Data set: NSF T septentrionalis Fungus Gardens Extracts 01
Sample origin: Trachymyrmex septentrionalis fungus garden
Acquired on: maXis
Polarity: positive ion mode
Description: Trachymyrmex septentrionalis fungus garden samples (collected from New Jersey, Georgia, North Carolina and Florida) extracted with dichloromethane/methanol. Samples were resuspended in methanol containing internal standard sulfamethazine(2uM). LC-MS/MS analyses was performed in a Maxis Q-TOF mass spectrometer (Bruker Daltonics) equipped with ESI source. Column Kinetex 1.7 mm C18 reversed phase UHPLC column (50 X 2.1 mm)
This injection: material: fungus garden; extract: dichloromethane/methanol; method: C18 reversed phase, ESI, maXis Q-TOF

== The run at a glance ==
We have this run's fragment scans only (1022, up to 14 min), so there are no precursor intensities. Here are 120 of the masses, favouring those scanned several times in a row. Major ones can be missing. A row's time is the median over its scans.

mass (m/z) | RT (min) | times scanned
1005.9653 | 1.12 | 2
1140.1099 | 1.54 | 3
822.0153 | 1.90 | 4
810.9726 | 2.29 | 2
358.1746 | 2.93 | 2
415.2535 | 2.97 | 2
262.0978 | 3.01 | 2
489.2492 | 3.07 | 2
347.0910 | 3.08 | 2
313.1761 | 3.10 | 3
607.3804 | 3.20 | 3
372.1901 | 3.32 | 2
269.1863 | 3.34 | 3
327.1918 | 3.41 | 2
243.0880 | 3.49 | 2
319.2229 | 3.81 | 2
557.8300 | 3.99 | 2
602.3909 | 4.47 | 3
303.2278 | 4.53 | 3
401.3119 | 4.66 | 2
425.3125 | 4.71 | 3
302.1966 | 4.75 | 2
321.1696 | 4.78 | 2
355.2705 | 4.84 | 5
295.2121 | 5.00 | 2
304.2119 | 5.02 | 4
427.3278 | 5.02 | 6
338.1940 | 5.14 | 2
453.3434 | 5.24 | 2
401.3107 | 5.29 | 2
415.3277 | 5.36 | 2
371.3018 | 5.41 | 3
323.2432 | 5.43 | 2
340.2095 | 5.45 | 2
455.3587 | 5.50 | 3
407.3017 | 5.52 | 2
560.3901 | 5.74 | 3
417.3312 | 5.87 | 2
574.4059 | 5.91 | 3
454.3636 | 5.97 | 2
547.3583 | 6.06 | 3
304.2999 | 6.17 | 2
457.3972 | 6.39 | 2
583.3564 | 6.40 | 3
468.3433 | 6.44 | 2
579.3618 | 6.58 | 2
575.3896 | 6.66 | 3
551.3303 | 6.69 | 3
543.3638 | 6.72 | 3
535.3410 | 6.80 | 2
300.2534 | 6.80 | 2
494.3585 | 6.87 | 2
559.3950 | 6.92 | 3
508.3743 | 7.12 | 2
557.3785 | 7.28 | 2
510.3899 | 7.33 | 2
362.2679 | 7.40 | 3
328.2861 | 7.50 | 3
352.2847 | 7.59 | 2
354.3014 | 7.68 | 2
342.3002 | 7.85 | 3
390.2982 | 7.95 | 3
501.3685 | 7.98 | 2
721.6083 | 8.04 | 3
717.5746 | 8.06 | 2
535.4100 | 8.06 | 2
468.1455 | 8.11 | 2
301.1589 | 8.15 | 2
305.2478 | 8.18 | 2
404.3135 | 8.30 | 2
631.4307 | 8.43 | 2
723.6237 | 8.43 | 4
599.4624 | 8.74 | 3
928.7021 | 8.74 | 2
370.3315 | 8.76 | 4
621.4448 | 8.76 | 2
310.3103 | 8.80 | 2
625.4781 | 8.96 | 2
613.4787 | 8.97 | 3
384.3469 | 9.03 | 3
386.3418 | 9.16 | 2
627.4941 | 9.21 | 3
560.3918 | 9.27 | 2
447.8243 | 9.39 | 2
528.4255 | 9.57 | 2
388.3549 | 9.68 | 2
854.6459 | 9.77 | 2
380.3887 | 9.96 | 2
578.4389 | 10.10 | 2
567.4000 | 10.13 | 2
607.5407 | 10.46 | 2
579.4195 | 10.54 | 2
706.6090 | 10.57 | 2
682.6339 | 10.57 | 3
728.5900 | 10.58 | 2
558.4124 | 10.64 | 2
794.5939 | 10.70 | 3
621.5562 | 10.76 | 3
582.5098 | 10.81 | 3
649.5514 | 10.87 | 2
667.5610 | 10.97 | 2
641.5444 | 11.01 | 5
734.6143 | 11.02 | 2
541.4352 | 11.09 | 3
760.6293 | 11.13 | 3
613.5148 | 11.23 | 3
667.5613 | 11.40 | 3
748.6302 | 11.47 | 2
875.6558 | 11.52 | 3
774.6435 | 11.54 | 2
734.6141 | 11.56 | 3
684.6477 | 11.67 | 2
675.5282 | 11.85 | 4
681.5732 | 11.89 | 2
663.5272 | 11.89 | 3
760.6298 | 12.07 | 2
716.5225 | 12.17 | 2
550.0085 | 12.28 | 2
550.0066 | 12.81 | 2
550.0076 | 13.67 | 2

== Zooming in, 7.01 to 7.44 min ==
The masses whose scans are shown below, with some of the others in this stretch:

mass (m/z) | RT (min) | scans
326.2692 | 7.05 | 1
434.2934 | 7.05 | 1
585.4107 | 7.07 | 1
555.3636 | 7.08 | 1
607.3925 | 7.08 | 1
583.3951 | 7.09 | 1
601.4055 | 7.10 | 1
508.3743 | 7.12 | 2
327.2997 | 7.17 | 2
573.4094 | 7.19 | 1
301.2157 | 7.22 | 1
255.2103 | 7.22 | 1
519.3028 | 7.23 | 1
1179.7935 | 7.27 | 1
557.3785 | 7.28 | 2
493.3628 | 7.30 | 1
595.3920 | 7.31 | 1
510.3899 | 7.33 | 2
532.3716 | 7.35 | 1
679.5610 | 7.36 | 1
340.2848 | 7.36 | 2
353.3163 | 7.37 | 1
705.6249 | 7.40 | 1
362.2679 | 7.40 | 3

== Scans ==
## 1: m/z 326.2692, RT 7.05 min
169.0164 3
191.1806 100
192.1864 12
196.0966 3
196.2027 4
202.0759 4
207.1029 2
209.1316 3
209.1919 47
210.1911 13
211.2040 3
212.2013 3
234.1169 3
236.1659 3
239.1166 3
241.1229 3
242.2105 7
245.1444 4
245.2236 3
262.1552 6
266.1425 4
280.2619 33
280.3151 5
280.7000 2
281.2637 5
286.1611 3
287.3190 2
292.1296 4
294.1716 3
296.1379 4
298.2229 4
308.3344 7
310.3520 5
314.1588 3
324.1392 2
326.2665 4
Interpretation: Best ion formula, uncertain: C19H36NO3+.

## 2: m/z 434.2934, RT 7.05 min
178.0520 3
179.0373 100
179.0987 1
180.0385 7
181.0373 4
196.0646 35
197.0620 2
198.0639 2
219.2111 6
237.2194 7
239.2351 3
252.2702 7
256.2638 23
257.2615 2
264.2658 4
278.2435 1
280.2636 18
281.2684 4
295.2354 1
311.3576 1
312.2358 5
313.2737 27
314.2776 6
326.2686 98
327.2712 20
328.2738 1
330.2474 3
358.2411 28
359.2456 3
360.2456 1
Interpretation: Ion C22H44NO5S+, likely [M+H]+ of C22H43NO5S; structure open. Confidence 0.95.
Annotated peaks: m/z 358.2411 C19H36NO3S+ loss of C3H8O2; m/z 326.2686 C19H36NO3+; m/z 313.2737 C19H37O3+; m/z 312.2358 C18H34NOS+; m/z 280.2636 C18H34NO+; m/z 256.2638 C16H34NO+; m/z 219.2111 C16H27+; m/z 196.0646 C6H14NO4S+; m/z 179.0373 C6H11O4S+

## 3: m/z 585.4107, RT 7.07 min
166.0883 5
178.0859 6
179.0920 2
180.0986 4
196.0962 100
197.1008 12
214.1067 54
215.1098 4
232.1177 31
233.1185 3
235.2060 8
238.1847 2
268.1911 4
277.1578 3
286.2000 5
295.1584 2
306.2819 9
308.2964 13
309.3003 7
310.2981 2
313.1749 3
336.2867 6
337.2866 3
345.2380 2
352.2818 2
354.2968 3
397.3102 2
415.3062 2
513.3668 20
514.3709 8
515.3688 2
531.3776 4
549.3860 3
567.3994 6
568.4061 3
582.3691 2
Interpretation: [M+H]+ of C31H56N2O8; a weak lead is N-Butylglucosamine ester derivative A, CCCCCCCCC=CCCCCCC(=O)NC(C(=O)OC1OC(CO)C(O)C(O)C1NC(=O)CCC)C(C)C or something close to it. Confidence 0.53.
Annotated peaks: m/z 567.3994 C31H55N2O7+ loss of H2O; m/z 513.3668 C31H49N2O4+; m/z 286.2000 C15H28NO4+; m/z 268.1911 C15H26NO3+; m/z 235.2060 C16H27O+; m/z 232.1177 C10H18NO5+; m/z 214.1067 C10H16NO4+; m/z 196.0962 C10H14NO3+; m/z 178.0859 C10H12NO2+

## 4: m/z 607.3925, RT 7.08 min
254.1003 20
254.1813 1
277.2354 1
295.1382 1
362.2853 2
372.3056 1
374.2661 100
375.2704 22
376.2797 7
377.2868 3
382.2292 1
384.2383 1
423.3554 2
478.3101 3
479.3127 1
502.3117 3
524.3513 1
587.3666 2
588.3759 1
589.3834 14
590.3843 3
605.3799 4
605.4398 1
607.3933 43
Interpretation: Elutes with scan 3, and the two masses fit one molecule, C31H56N2O8, as [M+H]+ there and [M+Na]+ here. That would make the ion C31H56N2NaO8+.
Annotated peaks: m/z 607.3933 C31H56N2NaO8+ (precursor); m/z 589.3834 C31H54N2NaO7+ loss of H2O; m/z 374.2661 C21H37NNaO3+; m/z 254.1003 C10H17NNaO5+
Possible structures for C31H56N2O8 [M+Na]+ (probability): N-Butylglucosamine ester derivative A, CCCCCCCCC=CCCCCCC(=O)NC(C(=O)OC1OC(CO)C(O)C(O)C1NC(=O)CCC)C(C)C, p=0.12; other, p=0.88

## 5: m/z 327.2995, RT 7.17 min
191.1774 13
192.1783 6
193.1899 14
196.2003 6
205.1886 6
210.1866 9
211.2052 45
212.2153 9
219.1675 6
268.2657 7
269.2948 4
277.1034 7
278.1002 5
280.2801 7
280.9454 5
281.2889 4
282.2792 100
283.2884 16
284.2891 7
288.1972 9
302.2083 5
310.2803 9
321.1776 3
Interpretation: Ion formula C19H39N2O2+; adduct and structure open. Confidence 0.96.
Annotated peaks: m/z 282.2792 C18H36NO+ loss of CH3NO; m/z 211.2052 C14H27O+

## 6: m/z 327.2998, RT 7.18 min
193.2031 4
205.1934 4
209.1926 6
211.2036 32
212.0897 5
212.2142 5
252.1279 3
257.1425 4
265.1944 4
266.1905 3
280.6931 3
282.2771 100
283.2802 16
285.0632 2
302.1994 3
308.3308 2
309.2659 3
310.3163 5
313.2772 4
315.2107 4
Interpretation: Best ion formula, uncertain: C19H39N2O2+.

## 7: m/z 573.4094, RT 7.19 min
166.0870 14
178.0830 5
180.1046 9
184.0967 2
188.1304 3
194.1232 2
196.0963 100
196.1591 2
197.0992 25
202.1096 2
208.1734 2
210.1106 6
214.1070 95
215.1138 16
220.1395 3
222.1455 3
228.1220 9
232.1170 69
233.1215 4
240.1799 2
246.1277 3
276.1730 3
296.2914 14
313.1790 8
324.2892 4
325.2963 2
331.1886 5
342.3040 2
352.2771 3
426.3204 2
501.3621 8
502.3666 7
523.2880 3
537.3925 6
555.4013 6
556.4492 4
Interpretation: Ion C30H57N2O8+, likely [M+H]+ of C30H56N2O8; structure open. Confidence 0.77.
Annotated peaks: m/z 555.4013 C30H55N2O7+ loss of H2O; m/z 324.2892 C20H38NO2+; m/z 313.1790 C20H25O3+; m/z 232.1170 C10H18NO5+; m/z 228.1220 C11H18NO4+; m/z 214.1070 C10H16NO4+; m/z 196.0963 C10H14NO3+; m/z 166.0870 C9H12NO2+
Possible structures for C30H56N2O8 [M+H]+ (probability): CCCCCCCCCCCCCCC(=O)NC(C(=O)OC1OC(CO)C(O)C(O)C1NC(=O)CCC)C(C)C, p=0.39; other, p=0.61

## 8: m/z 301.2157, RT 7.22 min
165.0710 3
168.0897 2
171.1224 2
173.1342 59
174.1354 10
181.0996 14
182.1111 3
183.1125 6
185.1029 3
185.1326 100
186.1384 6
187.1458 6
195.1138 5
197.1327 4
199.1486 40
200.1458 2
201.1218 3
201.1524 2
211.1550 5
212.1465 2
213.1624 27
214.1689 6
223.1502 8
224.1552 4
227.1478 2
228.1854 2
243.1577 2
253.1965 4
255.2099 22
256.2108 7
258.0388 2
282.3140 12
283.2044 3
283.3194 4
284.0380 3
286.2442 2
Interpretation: Ion formula C20H29O2+; adduct and structure open. This scan alone may not settle the call. Confidence 0.97.
Annotated peaks: m/z 255.2099 C19H27+ loss of CH2O2; m/z 199.1486 C15H19+; m/z 197.1327 C15H17+; m/z 185.1326 C14H17+
Possible structures for C20H28O2 [M+H]+ (probability): dehydroabietic acid, CC(C)c1ccc2c(c1)CCC1C(C)(C(=O)O)CCCC21C, p=0.09; CC(C)c1ccc2c(c1)CCC1C(C)(OC=O)CCCC21C, p=0.05; C=C1CC2C1CC=C1C2CCC2C(C)(C(=O)O)CCCC12C, p=0.03; other, p=0.83

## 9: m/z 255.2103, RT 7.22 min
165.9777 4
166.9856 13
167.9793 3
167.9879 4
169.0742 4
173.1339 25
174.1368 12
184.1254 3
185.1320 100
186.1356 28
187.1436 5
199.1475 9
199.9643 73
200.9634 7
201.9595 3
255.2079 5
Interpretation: Best ion formula, uncertain: C19H27+. Possibly formed in the source. Some main peaks are unassigned, so the spectrum may be mixed.

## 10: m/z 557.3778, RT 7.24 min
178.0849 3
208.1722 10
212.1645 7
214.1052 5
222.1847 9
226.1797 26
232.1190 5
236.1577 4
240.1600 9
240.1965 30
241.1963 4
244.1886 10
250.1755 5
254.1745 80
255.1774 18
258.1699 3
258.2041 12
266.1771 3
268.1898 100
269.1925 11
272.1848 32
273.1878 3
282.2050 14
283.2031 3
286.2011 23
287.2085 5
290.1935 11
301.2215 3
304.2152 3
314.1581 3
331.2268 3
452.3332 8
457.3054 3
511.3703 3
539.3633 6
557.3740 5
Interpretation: Ion C29H53N2O8+, likely [M+H]+ of C29H52N2O8; structure open. Confidence 0.97.
Annotated peaks: m/z 557.3740 C29H53N2O8+ (precursor); m/z 286.2011 C15H28NO4+; m/z 282.2050 C16H28NO3+; m/z 272.1848 C14H26NO4+; m/z 268.1898 C15H26NO3+; m/z 254.1745 C14H24NO3+; m/z 240.1965 C14H26NO2+; m/z 240.1600 C13H22NO3+; m/z 226.1797 C13H24NO2+; m/z 222.1847 C14H24NO+; m/z 212.1645 C12H22NO2+

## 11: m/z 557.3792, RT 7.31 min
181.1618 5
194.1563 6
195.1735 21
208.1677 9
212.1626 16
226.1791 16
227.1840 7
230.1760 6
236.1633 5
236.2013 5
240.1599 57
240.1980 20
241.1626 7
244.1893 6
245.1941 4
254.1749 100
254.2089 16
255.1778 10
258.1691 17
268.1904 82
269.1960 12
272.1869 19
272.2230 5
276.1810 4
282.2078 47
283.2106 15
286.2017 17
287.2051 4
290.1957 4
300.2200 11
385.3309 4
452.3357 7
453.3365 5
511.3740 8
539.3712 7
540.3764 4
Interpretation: Ion C29H53N2O8+, likely [M+H]+ of C29H52N2O8; structure open. Confidence 0.97.
Annotated peaks: m/z 539.3712 C29H51N2O7+ loss of H2O; m/z 511.3740 C28H51N2O6+ loss of CH2O2; m/z 452.3357 C26H46NO5+; m/z 385.3309 C23H45O4+; m/z 300.2200 C19H28N2O+•; m/z 286.2017 C15H28NO4+; m/z 282.2078 C19H26N2+•; m/z 272.2230 C15H30NO3+; m/z 272.1869 C17H24N2O+•; m/z 268.1904 C15H26NO3+; m/z 258.1691 C13H24NO4+; m/z 254.1749 C14H24NO3+; m/z 240.1599 C13H22NO3+; m/z 236.2013 C15H26NO+; m/z 236.1633 C14H22NO2+; m/z 226.1791 C13H24NO2+; m/z 195.1735 C13H23O+

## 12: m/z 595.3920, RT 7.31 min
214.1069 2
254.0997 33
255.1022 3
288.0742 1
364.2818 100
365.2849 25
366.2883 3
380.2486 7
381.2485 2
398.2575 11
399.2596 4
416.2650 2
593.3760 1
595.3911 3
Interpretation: Ion C30H56N2NaO8+, likely [M+Na]+ of C30H56N2O8; structure open. Confidence 0.74.
Annotated peaks: m/z 595.3911 C30H56N2NaO8+ (precursor); m/z 364.2818 C20H39NNaO3+; m/z 254.0997 C10H17NNaO5+
Possible structures for C30H56N2O8 [M+Na]+ (probability): CCCCCCCCCCCCCCC(=O)NC(C(=O)OC1OC(CO)C(O)C(O)C1NC(=O)CCC)C(C)C, p=0.24; other, p=0.76

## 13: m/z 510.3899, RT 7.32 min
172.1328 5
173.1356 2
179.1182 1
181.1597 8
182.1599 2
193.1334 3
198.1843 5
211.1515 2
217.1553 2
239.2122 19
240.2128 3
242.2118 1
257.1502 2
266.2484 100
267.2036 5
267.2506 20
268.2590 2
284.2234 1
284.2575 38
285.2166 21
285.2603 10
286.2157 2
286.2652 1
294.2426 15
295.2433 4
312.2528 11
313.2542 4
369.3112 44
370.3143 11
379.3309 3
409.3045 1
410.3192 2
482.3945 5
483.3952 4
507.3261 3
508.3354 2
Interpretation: Tentative formulas, best first: C28H52N3O5+ 0.35.

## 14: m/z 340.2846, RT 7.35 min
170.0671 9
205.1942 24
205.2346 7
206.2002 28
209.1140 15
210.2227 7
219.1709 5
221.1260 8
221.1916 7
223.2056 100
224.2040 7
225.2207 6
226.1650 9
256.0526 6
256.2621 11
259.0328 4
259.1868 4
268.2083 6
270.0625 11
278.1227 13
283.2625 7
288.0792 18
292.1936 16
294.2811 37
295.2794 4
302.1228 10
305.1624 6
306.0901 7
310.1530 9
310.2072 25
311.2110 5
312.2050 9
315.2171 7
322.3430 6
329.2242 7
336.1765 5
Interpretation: Ion formula C20H38NO3+; adduct and structure open.

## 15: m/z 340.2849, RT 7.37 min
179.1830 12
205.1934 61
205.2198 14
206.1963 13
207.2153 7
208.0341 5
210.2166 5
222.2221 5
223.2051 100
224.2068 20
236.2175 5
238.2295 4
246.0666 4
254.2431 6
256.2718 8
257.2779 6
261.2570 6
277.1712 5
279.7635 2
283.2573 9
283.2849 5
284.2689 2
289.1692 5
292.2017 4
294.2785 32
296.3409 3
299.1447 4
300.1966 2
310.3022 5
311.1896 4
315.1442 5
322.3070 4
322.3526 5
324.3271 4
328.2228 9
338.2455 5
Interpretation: Ion formula C20H38NO3+; adduct and structure open. Confidence 0.98.
Annotated peaks: m/z 294.2785 C19H36NO+ loss of CH2O2; m/z 261.2570 C19H33+ loss of CH5NO3; m/z 223.2051 C15H27O+; m/z 222.2221 C15H28N+

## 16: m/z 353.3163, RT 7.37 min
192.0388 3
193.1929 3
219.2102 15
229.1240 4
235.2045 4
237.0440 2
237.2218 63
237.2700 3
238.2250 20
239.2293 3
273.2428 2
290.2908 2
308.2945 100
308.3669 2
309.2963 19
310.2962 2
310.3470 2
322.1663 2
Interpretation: Neutral losses: CH3NO to 308.2945. Tentative formulas, best first: C21H41N2O2+ 0.50.

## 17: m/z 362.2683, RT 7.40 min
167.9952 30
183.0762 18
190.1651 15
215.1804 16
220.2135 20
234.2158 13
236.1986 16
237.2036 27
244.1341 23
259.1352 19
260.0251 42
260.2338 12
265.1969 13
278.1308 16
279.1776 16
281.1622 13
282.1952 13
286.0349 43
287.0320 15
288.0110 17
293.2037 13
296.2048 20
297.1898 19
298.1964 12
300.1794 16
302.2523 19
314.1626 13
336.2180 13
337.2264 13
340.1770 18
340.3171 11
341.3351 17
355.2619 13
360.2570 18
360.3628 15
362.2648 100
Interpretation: Best ion formula, uncertain: C20H37NNaO3+. Another ion of the same compound would help confirm this. Some main peaks are unassigned, so the spectrum may be mixed.

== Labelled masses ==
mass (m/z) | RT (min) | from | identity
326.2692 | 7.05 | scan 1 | tentatively C19H36NO3+
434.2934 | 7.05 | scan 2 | probably C22H43NO5S [M+H]+
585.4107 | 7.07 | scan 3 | tentatively N-Butylglucosamine ester derivative A or an isomer, C31H56N2O8 [M+H]+
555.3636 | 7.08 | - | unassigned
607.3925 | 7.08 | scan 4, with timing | probably [M+Na]+ of the molecule that gives 585.4107 (tentatively N-Butylglucosamine ester derivative A or an isomer)
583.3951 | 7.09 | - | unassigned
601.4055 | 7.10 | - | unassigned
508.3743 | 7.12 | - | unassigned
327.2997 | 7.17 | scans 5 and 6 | C19H39N2O2+
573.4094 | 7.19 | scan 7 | probably C30H56N2O8 [M+H]+
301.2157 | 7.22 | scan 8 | probably C20H29O2+
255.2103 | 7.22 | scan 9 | tentatively C19H27+ (the spectrum may be mixed)
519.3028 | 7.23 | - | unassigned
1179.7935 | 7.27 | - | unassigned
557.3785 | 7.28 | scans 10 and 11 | probably C29H52N2O8 [M+H]+
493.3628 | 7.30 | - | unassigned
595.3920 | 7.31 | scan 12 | probably C30H56N2O8 [M+Na]+
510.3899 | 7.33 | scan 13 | unassigned
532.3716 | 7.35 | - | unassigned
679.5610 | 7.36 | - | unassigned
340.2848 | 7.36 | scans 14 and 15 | probably C20H38NO3+
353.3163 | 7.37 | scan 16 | unassigned
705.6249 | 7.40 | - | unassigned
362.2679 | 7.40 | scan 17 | tentatively C20H37NNaO3+ (the spectrum may be mixed)

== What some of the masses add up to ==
- At 7.07 min, 2 masses probably come from one molecule, tentatively N-Butylglucosamine ester derivative A or an isomer (C31H56N2O8): 585.4107 [M+H]+ and 607.3925 [M+Na]+.